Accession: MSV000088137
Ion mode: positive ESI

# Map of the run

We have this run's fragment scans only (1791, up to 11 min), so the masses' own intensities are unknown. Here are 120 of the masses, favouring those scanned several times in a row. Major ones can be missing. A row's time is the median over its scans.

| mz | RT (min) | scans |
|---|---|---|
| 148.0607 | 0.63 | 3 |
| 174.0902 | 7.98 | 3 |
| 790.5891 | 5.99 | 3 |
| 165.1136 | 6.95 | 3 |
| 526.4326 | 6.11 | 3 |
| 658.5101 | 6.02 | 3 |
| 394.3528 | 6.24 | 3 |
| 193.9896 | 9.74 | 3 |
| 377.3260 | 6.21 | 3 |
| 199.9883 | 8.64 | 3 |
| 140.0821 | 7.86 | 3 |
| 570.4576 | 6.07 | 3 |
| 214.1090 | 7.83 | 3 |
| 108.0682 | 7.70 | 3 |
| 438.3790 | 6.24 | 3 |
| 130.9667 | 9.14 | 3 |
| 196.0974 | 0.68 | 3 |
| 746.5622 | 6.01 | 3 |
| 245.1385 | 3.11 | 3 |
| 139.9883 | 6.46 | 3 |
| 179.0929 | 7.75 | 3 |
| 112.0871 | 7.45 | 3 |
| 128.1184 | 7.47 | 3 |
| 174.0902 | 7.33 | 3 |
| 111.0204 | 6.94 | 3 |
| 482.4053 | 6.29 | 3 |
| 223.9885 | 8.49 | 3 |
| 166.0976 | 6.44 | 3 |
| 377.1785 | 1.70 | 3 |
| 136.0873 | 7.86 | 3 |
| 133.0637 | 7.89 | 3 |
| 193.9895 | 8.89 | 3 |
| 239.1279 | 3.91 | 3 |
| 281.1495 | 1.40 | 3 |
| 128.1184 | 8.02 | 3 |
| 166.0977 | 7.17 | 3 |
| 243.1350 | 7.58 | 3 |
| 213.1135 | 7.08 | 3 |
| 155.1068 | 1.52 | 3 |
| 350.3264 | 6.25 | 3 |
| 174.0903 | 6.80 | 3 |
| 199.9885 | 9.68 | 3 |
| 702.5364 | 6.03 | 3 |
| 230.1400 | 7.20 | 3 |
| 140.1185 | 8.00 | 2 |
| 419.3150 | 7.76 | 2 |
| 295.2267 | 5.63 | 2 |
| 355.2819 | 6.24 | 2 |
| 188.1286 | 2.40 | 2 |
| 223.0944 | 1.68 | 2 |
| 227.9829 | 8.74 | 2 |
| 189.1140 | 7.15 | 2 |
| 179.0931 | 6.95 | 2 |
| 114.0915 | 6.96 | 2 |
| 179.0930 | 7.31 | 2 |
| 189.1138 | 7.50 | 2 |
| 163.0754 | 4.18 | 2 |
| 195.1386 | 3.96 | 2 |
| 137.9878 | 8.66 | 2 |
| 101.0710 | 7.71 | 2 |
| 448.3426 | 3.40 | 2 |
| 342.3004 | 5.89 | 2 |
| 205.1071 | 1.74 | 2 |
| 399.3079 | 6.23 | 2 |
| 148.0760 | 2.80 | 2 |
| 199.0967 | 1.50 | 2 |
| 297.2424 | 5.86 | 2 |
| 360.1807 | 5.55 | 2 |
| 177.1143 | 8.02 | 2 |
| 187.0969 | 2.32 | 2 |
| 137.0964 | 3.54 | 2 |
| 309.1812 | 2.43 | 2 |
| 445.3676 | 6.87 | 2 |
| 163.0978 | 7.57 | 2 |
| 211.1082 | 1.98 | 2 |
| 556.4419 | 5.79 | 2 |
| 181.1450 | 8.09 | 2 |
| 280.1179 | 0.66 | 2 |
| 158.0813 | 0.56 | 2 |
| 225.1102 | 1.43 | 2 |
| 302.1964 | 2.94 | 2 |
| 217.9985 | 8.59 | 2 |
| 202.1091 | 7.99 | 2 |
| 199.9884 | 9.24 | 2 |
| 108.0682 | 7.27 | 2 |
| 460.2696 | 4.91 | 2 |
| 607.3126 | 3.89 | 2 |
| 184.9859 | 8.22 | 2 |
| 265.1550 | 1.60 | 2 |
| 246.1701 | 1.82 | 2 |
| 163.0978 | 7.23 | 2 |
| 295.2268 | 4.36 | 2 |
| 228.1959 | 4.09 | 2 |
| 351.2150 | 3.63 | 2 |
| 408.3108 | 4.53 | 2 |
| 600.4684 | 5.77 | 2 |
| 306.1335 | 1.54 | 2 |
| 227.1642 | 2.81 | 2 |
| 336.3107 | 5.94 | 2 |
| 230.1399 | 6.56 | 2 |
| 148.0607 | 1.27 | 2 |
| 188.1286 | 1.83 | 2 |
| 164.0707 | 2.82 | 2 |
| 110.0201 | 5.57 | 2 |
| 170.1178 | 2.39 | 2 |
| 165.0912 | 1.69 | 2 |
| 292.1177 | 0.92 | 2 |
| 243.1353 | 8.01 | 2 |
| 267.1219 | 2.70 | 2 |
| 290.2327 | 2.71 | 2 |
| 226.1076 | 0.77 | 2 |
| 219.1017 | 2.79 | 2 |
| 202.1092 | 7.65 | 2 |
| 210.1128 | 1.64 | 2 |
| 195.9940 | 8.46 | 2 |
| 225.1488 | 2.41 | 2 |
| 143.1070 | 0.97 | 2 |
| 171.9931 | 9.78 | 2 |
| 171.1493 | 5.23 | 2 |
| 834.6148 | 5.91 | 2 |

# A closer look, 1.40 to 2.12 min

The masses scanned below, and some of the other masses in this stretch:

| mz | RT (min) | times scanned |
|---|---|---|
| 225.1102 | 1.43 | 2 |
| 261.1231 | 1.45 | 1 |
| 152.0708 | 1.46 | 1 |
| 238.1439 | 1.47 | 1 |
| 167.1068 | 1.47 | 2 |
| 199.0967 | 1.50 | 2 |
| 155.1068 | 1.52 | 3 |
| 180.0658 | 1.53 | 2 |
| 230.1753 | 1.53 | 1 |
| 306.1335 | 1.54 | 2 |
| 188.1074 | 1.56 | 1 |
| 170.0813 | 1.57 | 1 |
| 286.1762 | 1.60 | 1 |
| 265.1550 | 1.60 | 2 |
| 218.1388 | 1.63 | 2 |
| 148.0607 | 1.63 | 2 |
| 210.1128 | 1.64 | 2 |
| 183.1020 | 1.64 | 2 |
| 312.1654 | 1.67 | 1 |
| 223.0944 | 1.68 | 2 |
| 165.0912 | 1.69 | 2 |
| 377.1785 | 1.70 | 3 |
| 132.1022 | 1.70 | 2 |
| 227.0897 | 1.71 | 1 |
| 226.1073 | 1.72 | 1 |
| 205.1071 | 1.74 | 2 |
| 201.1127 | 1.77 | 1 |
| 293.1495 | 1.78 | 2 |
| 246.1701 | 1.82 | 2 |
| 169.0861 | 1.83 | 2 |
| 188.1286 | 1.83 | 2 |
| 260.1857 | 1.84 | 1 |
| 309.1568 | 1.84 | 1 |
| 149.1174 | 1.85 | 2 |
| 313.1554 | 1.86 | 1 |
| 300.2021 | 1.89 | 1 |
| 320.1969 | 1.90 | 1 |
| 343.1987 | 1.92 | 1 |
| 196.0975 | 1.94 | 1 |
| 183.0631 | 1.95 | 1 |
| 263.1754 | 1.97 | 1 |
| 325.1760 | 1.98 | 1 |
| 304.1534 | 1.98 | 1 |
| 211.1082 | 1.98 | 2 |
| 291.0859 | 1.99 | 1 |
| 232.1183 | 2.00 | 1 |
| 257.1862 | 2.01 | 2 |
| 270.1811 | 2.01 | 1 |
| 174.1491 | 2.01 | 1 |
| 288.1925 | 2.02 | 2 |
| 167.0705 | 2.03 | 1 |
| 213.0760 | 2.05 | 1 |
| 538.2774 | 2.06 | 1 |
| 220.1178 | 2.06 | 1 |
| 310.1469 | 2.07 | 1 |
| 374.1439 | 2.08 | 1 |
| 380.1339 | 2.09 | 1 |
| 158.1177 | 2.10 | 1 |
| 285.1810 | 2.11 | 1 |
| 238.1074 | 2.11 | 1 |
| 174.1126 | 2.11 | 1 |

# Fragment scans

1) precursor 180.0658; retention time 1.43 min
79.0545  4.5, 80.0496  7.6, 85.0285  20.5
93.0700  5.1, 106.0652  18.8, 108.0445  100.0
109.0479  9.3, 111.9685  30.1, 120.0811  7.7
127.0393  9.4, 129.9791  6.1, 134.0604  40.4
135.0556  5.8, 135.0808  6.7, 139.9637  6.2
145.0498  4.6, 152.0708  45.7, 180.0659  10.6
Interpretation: Composition C9H10NO3+; not identified further.
Peaks: 180.0659 C9H10NO3+ (precursor); 152.0708 C8H10NO2+ loss of CO; 134.0604 C8H8NO+ loss of CH2O2; 127.0393 C6H7O3+ loss of C3H3N; 108.0445 C6H6NO+ loss of C3H4O2; 106.0652 C7H8N+ loss of C2H2O3; 93.0700 C7H9+ loss of C2HNO3; 85.0285 C4H5O2+ loss of C5H5NO; 80.0496 C5H6N+; 79.0545 C6H7+
Chance of each structure: 2-[2-formyl-5-(hydroxymethyl)pyrrol-1-yl]propanoic acid, CC(C(=O)O)n1c(C=O)ccc1CO as [M+H-H2O]+ (in silico) (0.09); CC1C(=O)OCc2ccc(C=O)n21 as [M+H]+ (0.08); something else (0.83)

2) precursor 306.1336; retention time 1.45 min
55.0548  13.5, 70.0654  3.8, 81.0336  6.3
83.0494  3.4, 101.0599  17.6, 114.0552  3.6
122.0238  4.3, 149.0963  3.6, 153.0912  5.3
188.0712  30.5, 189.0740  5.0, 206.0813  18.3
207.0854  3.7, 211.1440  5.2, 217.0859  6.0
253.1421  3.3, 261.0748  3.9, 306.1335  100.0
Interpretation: Ion formula probably C16H20NO5+.
Peaks: 306.1335 C16H20NO5+ (precursor); 217.0859 C13H13O3+ loss of C3H7NO2; 206.0813 C11H12NO3+; 188.0712 C11H10NO2+; 153.0912 C9H13O2+; 149.0963 C10H13O+; 122.0238 C6H4NO2+; 114.0552 C5H8NO2+; 101.0599 C5H9O2+; 83.0494 C5H7O+; 81.0336 C5H5O+; 70.0654 C4H8N+; 55.0548 C4H7+

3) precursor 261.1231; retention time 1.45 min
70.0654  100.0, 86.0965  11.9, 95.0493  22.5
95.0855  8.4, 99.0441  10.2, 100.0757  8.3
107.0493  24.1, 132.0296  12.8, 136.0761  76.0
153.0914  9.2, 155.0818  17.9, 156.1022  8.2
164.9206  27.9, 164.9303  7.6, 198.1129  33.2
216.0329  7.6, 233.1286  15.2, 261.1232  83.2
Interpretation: cyclo(tyrosyl-prolyl), O=C1NC(Cc2ccc(O)cc2)C(=O)N2CCCC12 or a close isomer (C14H16N2O3, [M+H]+). Class: Carboxylic acids and derivatives.
Peaks: 261.1232 C14H17N2O3+ (precursor); 233.1286 C13H17N2O2+ loss of CO; 156.1022 C8H14NO2+; 155.0818 C7H11N2O2+; 153.0914 C9H13O2+; 136.0761 C8H10NO+; 107.0493 C7H7O+; 100.0757 C5H10NO+; 99.0441 C5H7O2+; 95.0855 C7H11+; 95.0493 C6H7O+; 86.0965 C5H12N+; 70.0654 C4H8N+

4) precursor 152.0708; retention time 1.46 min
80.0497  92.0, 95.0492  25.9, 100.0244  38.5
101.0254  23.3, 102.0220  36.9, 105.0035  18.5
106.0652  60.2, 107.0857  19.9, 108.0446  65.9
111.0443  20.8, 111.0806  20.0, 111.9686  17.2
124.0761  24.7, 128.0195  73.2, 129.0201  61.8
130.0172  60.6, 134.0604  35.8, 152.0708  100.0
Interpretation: Composition C8H10NO2+; not identified further. May be an in-source fragment.
Peaks: 152.0708 C8H10NO2+ (precursor); 134.0604 C8H8NO+ loss of H2O; 124.0761 C7H10NO+ loss of CO; 111.0443 C6H7O2+ loss of C2H3N; 108.0446 C6H6NO+ loss of C2H4O; 106.0652 C7H8N+ loss of CH2O2; 95.0492 C6H7O+ loss of C2H3NO; 80.0497 C5H6N+ loss of C3H4O2

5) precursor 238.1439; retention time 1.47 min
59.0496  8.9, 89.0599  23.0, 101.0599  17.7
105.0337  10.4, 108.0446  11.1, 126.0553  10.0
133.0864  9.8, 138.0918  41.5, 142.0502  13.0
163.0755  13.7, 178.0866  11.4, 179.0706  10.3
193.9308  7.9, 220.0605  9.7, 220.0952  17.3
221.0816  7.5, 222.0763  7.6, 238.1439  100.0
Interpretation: Composition C13H20NO3+; not identified further.
Peaks: 238.1439 C13H20NO3+ (precursor); 179.0706 C10H11O3+ loss of C3H9N; 178.0866 C10H12NO2+ loss of C3H8O; 163.0755 C10H11O2+ loss of C3H9NO; 142.0502 C6H8NO3+ loss of C7H12; 138.0918 C8H12NO+; 126.0553 C6H8NO2+; 108.0446 C6H6NO+; 105.0337 C7H5O+; 101.0599 C5H9O2+; 59.0496 C3H7O+
Chance of each structure for C13H19NO3 [M+H]+: CC=C(C)C(=O)OCC1=CCN2CCC(O)C12 (0.14); C=CN1CCC(CCOC(=O)C(C)=CC)C1=O (0.05); 7-Angelylretronecine, CC=C(C)C(=O)OC1CCN2CC=C(CO)C12 (0.04); something else (0.77)

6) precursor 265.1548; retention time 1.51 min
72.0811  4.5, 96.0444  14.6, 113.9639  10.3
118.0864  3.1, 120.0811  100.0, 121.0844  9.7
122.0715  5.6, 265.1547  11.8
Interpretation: Level 3: C14H20N2O3 | [M+H]+ | Phenylalanylvaline or isomer | CC(C)C(NC(=O)C(N)Cc1ccccc1)C(=O)O. Compound class: Organic acids and derivatives > Carboxylic acids and derivatives.
Peaks: 265.1547 C14H21N2O3+ (precursor); 120.0811 C8H10N+; 118.0864 C5H12NO2+; 72.0811 C4H10N+

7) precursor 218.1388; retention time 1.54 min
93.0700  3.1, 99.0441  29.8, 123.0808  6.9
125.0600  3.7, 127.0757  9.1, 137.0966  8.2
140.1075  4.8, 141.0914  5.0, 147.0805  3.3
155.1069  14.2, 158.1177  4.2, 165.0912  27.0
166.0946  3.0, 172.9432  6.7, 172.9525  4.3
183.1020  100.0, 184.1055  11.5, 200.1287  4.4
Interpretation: Composition C10H20NO4+; not identified further.
Peaks: 200.1287 C10H18NO3+ loss of H2O; 183.1020 C10H15O3+ loss of H2O + NH3; 165.0912 C10H13O2+ loss of 2 H2O + NH3; 158.1177 C8H16NO2+ loss of C2H4O2; 155.1069 C9H15O2+ loss of CH5NO2; 141.0914 C8H13O2+ loss of C2H7NO2; 137.0966 C9H13O+; 127.0757 C7H11O2+ loss of C3H9NO2; 123.0808 C8H11O+; 99.0441 C5H7O2+

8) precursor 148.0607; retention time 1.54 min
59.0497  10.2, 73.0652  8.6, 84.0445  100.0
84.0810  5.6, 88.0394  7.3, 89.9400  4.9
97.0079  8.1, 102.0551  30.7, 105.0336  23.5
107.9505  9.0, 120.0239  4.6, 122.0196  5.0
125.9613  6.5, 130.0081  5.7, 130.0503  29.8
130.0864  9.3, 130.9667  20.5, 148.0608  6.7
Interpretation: C5H9NO4, seen as [M+H]+; assigned to glutamic acid, NC(CCC(=O)O)C(=O)O. Class: Carboxylic acids and derivatives.
Peaks: 148.0608 C5H10NO4+ (precursor); 130.0503 C5H8NO3+ loss of H2O; 102.0551 C4H8NO2+ loss of CH2O2; 88.0394 C3H6NO2+ loss of C2H4O2; 84.0445 C4H6NO+ loss of CH2O2 + H2O; 73.0652 C4H9O+ loss of CHNO3; 59.0497 C3H7O+ loss of C2H3NO3
Chance of each structure for C5H9NO4 [M+H]+: glutamic acid, NC(CCC(=O)O)C(=O)O (0.91); something else (0.09)

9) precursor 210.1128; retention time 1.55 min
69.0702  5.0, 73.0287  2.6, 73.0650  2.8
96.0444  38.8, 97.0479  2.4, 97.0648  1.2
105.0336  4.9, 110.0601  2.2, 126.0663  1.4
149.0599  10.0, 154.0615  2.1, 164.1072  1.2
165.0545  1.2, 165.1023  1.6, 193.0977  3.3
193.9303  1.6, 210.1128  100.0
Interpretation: Composition C11H16NO3+; not identified further.
Peaks: 210.1128 C11H16NO3+ (precursor); 149.0599 C9H9O2+ loss of C2H7NO; 110.0601 C6H8NO+; 105.0336 C7H5O+; 96.0444 C5H6NO+; 73.0650 C4H9O+; 73.0287 C3H5O2+; 69.0702 C5H9+
Chance of each structure for C11H15NO3 [M+H]+: N,N-bis(2-hydroxyethyl)benzamide, O=C(c1ccccc1)N(CCO)CCO (0.21); something else (0.79)

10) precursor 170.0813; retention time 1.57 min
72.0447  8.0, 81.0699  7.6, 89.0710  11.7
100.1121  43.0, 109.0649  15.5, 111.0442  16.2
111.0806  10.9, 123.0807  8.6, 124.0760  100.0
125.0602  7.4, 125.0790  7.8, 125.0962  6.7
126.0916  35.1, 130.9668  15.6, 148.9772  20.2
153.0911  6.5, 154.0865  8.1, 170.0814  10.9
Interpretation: Composition C8H12NO3+; not identified further.
Peaks: 170.0814 C8H12NO3+ (precursor); 126.0916 C7H12NO+ loss of CO2; 125.0602 C7H9O2+ loss of CH3NO; 124.0760 C7H10NO+ loss of CH2O2; 111.0806 C7H11O+ loss of CHNO2; 111.0442 C6H7O2+ loss of C2H5NO; 109.0649 C7H9O+ loss of CH3NO2; 81.0699 C6H9+ loss of C2H3NO3; 72.0447 C3H6NO+ loss of C5H6O2

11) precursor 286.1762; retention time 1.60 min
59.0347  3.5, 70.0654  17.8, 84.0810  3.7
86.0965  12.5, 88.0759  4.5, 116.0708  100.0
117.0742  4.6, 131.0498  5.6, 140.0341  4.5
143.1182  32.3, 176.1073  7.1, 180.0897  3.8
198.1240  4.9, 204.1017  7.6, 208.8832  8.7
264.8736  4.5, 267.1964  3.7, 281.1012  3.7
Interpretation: Likely formula C13H23N3O4 ([M+H]+, ion C13H24N3O4+). Class: Carboxylic acids and derivatives.
Peaks: 204.1017 C12H14NO2+; 198.1240 C9H16N3O2+ loss of C4H8O2; 176.1073 C11H14NO+; 143.1182 C7H15N2O+; 140.0341 C6H6NO3+; 131.0498 C9H7O+; 116.0708 C5H10NO2+; 88.0759 C4H10NO+; 86.0965 C5H12N+; 70.0654 C4H8N+
Chance of each structure for C13H23N3O4 [M+H]+: Ala-Val-Pro, CC(N)C(=O)NC(C(=O)N1CCCC1C(=O)O)C(C)C (0.51); Val-Ala-Pro, CC(NC(=O)C(N)C(C)C)C(=O)N1CCCC1C(=O)O (0.04); CC(C)CC(N)C(=O)NCC(=O)N1CCCC1C(=O)O (0.04); something else (0.41)

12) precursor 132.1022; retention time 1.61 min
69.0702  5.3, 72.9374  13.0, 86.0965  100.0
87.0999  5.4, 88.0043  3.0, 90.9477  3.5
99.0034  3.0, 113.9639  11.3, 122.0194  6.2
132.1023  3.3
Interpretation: Likely formula C6H13NO2 ([M+H]+, ion C6H14NO2+). Class: Carboxylic acids and derivatives.
Peaks: 132.1023 C6H14NO2+ (precursor); 86.0965 C5H12N+ loss of CH2O2; 69.0702 C5H9+ loss of CH5NO2
Chance of each structure for C6H13NO2 [M+H]+: Leucine, CC(C)CC(N)C(=O)O (0.23); Isoleucine, CCC(C)C(N)C(=O)O (0.12); Norleucine, CCCCC(N)C(=O)O (0.05); something else (0.60)

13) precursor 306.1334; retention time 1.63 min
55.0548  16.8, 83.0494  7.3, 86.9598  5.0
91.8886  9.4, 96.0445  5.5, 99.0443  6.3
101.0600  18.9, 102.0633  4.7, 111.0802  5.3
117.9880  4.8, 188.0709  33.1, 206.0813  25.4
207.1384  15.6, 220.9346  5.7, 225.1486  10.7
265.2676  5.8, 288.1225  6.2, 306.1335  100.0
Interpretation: Ion formula probably C16H20NO5+.
Peaks: 306.1335 C16H20NO5+ (precursor); 207.1384 C13H19O2+ loss of C3HNO3; 206.0813 C11H12NO3+; 188.0709 C11H10NO2+; 111.0802 C7H11O+; 101.0600 C5H9O2+; 99.0443 C5H7O2+; 96.0445 C5H6NO+; 83.0494 C5H7O+; 55.0548 C4H7+

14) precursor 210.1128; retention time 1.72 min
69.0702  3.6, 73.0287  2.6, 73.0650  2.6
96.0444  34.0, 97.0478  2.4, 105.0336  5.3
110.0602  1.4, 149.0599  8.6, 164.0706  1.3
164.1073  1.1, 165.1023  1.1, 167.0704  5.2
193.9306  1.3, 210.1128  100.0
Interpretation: Composition C11H16NO3+; not identified further.
Peaks: 210.1128 C11H16NO3+ (precursor); 167.0704 C9H11O3+ loss of C2H5N; 149.0599 C9H9O2+ loss of C2H7NO; 110.0602 C6H8NO+; 105.0336 C7H5O+; 96.0444 C5H6NO+; 73.0650 C4H9O+; 73.0287 C3H5O2+; 69.0702 C5H9+

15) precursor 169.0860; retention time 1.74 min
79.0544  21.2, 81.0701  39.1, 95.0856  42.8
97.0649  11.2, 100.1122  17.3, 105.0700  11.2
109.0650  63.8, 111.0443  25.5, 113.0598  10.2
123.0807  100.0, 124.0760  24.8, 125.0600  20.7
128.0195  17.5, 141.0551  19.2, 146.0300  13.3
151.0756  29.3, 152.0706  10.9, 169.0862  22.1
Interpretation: Likely formula C9H12O3 ([M+H]+, ion C9H13O3+).
Peaks: 169.0862 C9H13O3+ (precursor); 151.0756 C9H11O2+ loss of H2O; 141.0551 C7H9O3+ loss of C2H4; 125.0600 C7H9O2+ loss of C2H4O; 123.0807 C8H11O+ loss of CH2O2; 113.0598 C6H9O2+ loss of C3H4O; 111.0443 C6H7O2+ loss of C3H6O; 109.0650 C7H9O+ loss of C2H4O2; 105.0700 C8H9+ loss of CH2O2 + H2O; 97.0649 C6H9O+ loss of C3H4O2; 95.0856 C7H11+ loss of C2H2O3; 81.0701 C6H9+ loss of C3H4O3; 79.0544 C6H7+ loss of C3H6O3

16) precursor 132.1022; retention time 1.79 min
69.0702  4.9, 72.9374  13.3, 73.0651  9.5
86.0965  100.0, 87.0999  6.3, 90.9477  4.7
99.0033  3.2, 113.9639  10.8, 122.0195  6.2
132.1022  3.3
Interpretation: Likely formula C6H13NO2 ([M+H]+, ion C6H14NO2+). Class: Carboxylic acids and derivatives.
Peaks: 132.1022 C6H14NO2+ (precursor); 86.0965 C5H12N+ loss of CH2O2; 73.0651 C4H9O+ loss of C2H5NO; 69.0702 C5H9+ loss of CH5NO2
Chance of each structure for C6H13NO2 [M+H]+: Leucine, CC(C)CC(N)C(=O)O (0.23); Isoleucine, CCC(C)C(N)C(=O)O (0.12); Norleucine, CCCCC(N)C(=O)O (0.05); something else (0.60)

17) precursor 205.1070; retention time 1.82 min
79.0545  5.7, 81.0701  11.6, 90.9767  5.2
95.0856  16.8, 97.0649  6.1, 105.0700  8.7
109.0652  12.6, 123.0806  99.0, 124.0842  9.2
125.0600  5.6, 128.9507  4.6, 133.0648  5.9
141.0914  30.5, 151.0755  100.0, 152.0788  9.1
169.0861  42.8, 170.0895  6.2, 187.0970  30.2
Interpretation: Likely formula C9H16O5 ([M+H]+, ion C9H17O5+).
Peaks: 187.0970 C9H15O4+ loss of H2O; 169.0861 C9H13O3+ loss of 2 H2O; 151.0755 C9H11O2+ loss of 3 H2O; 141.0914 C8H13O2+ loss of CH2O2 + H2O; 133.0648 C9H9O+; 125.0600 C7H9O2+; 123.0806 C8H11O+; 109.0652 C7H9O+; 105.0700 C8H9+; 97.0649 C6H9O+; 95.0856 C7H11+; 81.0701 C6H9+; 79.0545 C6H7+

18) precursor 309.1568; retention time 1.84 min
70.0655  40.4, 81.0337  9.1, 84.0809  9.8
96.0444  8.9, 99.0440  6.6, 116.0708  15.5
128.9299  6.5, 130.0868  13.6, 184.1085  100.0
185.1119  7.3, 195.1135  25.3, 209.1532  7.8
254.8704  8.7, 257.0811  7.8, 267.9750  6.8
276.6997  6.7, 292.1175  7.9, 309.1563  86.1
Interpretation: Ion formula probably C14H21N4O4+.
Peaks: 309.1563 C14H21N4O4+ (precursor); 195.1135 C10H15N2O2+; 184.1085 C8H14N3O2+; 130.0868 C6H12NO2+; 116.0708 C5H10NO2+; 99.0440 C5H7O2+; 96.0444 C5H6NO+; 84.0809 C5H10N+; 81.0337 C5H5O+; 70.0655 C4H8N+
Chance of each structure for C14H20N4O4 [M+H]+: O=C1NCC(=O)N2CCCC2C(=O)NCC(=O)N2CCCC12 (0.16); O=C1CNC(=O)C2CCCN2C(=O)C2CCCN2C(=O)CN1 (in silico) (0.08); something else (0.76)

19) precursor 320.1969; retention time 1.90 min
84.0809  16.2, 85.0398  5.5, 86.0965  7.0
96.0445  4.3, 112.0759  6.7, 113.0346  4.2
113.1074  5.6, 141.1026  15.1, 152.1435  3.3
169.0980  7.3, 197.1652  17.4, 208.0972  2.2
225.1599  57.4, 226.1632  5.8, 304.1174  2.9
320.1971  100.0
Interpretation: Composition C17H26N3O3+; not identified further.
Peaks: 320.1971 C17H26N3O3+ (precursor); 225.1599 C12H21N2O2+ loss of C5H5NO; 197.1652 C11H21N2O+; 169.0980 C8H13N2O2+; 152.1435 C10H18N+; 141.1026 C7H13N2O+; 113.1074 C6H13N2+; 113.0346 C4H5N2O2+; 112.0759 C6H10NO+; 96.0445 C5H6NO+; 86.0965 C5H12N+; 85.0398 C3H5N2O+; 84.0809 C5H10N+

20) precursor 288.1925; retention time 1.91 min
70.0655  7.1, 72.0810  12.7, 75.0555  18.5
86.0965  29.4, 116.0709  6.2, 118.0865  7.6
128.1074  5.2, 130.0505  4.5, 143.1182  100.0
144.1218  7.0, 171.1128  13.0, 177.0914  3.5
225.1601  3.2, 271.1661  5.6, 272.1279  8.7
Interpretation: Likely formula C13H25N3O4 ([M+H]+, ion C13H26N3O4+).
Peaks: 271.1661 C13H23N2O4+ loss of NH3; 171.1128 C8H15N2O2+; 143.1182 C7H15N2O+; 130.0505 C5H8NO3+; 128.1074 C7H14NO+; 118.0865 C5H12NO2+; 116.0709 C5H10NO2+; 86.0965 C5H12N+; 75.0555 C2H7N2O+; 72.0810 C4H10N+; 70.0655 C4H8N+
Chance of each structure for C13H25N3O4 [M+H]+: Gly-Ile-Val, CCC(C)C(NC(=O)CN)C(=O)NC(C(=O)O)C(C)C (0.23); Gly-Leu-Val, CC(C)CC(NC(=O)CN)C(=O)NC(C(=O)O)C(C)C (0.07); something else (0.70)

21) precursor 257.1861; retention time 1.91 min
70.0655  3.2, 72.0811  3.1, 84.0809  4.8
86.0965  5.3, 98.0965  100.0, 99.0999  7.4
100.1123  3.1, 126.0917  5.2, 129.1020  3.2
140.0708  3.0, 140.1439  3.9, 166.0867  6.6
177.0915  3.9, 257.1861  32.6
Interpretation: Likely formula C13H24N2O3 ([M+H]+, ion C13H25N2O3+). Class: Carboxylic acids and derivatives.
Peaks: 257.1861 C13H25N2O3+ (precursor); 126.0917 C7H12NO+; 98.0965 C6H12N+; 86.0965 C5H12N+; 84.0809 C5H10N+

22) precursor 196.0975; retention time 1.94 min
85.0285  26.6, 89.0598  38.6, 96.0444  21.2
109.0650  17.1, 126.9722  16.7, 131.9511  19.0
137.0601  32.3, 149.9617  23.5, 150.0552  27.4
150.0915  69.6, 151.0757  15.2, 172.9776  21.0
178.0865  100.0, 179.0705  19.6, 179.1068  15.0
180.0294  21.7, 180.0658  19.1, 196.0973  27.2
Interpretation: Neutral losses: NH3 to 179.0705, H2O to 178.0865, CH2O2 to 150.0915, C2H6O to 150.0552. Ranked ion formulas (unconfirmed): C10H14NO3+, score 0.74. Top candidate: [M+H]+ of C10H13NO3. Assuming C10H14NO3+: assigned product ions: 180.0658 C9H10NO3+, 179.0705 C10H11O3+, 178.0865 C10H12NO2+, 151.0757 C9H11O2+, 150.0915 C9H12NO+, 150.0552 C8H8NO2+, 137.0601 C8H9O2+, 109.0650 C7H9O+, 96.0444 C5H6NO+, 89.0598 C4H9O2+, 85.0285 C4H5O2+. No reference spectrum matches.

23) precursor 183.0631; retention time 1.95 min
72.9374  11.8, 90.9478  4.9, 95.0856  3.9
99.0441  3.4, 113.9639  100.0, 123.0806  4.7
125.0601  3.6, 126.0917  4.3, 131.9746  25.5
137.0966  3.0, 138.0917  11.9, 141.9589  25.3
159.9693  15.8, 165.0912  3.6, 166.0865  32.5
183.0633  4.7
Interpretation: Ion formula probably C7H12NaO4+. Much of the strong signal is not assigned to this ion.

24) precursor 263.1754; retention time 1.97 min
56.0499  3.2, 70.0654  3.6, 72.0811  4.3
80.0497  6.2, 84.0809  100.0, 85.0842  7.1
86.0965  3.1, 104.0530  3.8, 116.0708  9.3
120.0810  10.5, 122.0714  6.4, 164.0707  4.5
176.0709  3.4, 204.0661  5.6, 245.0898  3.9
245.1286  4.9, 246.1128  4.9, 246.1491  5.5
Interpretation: Composition C15H23N2O2+; not identified further.
Peaks: 246.1491 C15H20NO2+ loss of NH3; 164.0707 C9H10NO2+ loss of C6H13N; 120.0810 C8H10N+; 116.0708 C5H10NO2+; 84.0809 C5H10N+; 80.0497 C5H6N+; 72.0811 C4H10N+

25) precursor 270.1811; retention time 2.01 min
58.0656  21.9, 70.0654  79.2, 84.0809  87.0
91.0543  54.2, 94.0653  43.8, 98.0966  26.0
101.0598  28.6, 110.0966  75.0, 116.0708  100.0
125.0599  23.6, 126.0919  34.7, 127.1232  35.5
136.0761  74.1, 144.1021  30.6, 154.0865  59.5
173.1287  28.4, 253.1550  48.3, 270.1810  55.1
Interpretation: Ion formula probably C13H24N3O3+.
Peaks: 270.1810 C13H24N3O3+ (precursor); 253.1550 C13H21N2O3+ loss of NH3; 173.1287 C8H17N2O2+ loss of C5H7NO; 154.0865 C8H12NO2+; 144.1021 C7H14NO2+; 136.0761 C8H10NO+; 127.1232 C7H15N2+; 126.0919 C7H12NO+; 125.0599 C7H9O2+; 116.0708 C5H10NO2+; 110.0966 C7H12N+; 101.0598 C5H9O2+; 98.0966 C6H12N+; 94.0653 C6H8N+; 91.0543 C7H7+; 84.0809 C5H10N+; 70.0654 C4H8N+; 58.0656 C3H8N+

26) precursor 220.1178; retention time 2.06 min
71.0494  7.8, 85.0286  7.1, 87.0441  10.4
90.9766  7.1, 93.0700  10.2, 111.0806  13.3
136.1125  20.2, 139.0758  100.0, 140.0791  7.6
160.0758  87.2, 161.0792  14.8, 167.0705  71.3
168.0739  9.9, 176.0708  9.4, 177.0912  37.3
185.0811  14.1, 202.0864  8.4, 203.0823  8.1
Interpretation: Ion formula probably C9H18NO5+. Another ion of the same compound would help confirm this.
Peaks: 185.0811 C9H13O4+ loss of H2O + NH3; 167.0705 C9H11O3+ loss of 2 H2O + NH3; 139.0758 C8H11O2+; 111.0806 C7H11O+; 93.0700 C7H9+; 87.0441 C4H7O2+; 85.0286 C4H5O2+; 71.0494 C4H7O+

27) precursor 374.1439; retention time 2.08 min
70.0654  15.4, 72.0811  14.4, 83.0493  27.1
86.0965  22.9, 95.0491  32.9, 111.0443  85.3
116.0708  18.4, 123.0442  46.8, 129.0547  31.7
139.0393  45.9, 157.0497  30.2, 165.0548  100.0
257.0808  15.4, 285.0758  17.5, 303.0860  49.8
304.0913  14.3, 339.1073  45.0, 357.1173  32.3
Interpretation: Composition C16H24NO9+; not identified further. Class: Organooxygen compounds.
Peaks: 339.1073 C16H19O8+ loss of H2O + NH3; 303.0860 C16H15O6+; 285.0758 C16H13O5+; 257.0808 C15H13O4+; 165.0548 C9H9O3+; 157.0497 C7H9O4+; 139.0393 C7H7O3+; 129.0547 C6H9O3+; 123.0442 C7H7O2+; 111.0443 C6H7O2+; 95.0491 C6H7O+; 83.0493 C5H7O+

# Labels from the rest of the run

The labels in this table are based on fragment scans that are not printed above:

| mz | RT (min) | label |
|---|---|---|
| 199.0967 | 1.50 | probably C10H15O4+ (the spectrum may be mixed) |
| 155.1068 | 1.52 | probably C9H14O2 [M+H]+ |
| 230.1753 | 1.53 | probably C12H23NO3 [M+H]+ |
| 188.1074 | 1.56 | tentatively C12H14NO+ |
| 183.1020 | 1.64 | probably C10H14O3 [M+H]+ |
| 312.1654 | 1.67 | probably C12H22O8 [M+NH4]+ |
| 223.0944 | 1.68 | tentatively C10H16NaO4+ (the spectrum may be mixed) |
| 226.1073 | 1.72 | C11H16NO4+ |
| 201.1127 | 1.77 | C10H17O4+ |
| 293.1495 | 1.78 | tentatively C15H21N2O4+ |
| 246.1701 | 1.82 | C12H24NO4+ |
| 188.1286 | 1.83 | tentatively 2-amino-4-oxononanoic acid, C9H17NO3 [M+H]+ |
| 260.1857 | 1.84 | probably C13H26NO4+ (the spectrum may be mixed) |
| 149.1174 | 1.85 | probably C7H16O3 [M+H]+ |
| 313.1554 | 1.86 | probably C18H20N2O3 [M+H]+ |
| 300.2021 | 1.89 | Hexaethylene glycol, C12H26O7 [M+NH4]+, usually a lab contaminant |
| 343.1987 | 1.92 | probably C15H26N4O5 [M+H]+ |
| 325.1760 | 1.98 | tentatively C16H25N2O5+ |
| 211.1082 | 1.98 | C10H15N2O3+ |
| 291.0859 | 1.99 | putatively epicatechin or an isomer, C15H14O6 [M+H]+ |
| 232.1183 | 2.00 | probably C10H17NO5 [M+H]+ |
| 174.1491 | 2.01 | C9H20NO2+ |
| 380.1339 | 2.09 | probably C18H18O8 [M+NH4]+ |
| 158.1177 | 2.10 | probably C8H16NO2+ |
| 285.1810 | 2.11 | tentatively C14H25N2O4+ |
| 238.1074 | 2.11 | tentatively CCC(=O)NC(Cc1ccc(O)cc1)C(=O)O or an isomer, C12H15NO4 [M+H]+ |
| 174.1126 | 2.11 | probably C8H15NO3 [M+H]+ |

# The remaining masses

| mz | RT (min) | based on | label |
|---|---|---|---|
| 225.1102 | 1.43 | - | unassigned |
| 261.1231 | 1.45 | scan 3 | cyclo(tyrosyl-prolyl) or an isomer, C14H16N2O3 [M+H]+ |
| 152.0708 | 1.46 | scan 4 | C8H10NO2+ |
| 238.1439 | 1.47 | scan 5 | C13H20NO3+ |
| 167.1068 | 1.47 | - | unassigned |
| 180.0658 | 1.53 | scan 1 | C9H10NO3+ |
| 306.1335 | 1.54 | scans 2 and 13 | tentatively C16H20NO5+ |
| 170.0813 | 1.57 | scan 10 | C8H12NO3+ |
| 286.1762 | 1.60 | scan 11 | probably C13H23N3O4 [M+H]+ |
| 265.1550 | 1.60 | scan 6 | tentatively Phenylalanylvaline or an isomer, C14H20N2O3 [M+H]+ |
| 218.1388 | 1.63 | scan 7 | C10H20NO4+ |
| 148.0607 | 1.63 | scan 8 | glutamic acid, C5H9NO4 [M+H]+ |
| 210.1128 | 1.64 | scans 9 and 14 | C11H16NO3+ |
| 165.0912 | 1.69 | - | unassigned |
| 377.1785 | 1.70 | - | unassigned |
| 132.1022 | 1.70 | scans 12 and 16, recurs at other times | probably C6H13NO2 [M+H]+ (perhaps background, or a peak's tail) |
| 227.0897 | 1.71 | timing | probably [M+Na]+ of the molecule that gives 205.1071 (C9H16O5) |
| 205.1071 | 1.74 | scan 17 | probably C9H16O5 [M+H]+ |
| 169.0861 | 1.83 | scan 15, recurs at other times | probably C9H12O3 [M+H]+ (perhaps background, or a peak's tail) |
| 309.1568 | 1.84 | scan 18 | tentatively C14H21N4O4+ |
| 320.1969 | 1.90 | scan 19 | C17H26N3O3+ |
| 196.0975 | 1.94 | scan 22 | unassigned |
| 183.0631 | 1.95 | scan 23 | tentatively C7H12NaO4+ (the spectrum may be mixed) |
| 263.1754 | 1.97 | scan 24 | C15H23N2O2+ |
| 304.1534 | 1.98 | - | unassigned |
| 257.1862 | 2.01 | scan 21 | probably C13H24N2O3 [M+H]+ |
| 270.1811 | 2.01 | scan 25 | tentatively C13H24N3O3+ |
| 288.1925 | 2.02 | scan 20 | probably C13H25N3O4 [M+H]+ |
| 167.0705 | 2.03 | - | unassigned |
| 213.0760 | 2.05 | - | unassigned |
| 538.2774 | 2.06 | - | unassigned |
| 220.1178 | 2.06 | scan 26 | tentatively C9H18NO5+ |
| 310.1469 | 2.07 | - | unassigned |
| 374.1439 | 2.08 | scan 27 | C16H24NO9+ |

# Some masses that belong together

- At 1.74 min, 2 masses probably come from one molecule, C9H16O5: 205.1071 [M+H]+ and 227.0897 [M+Na]+.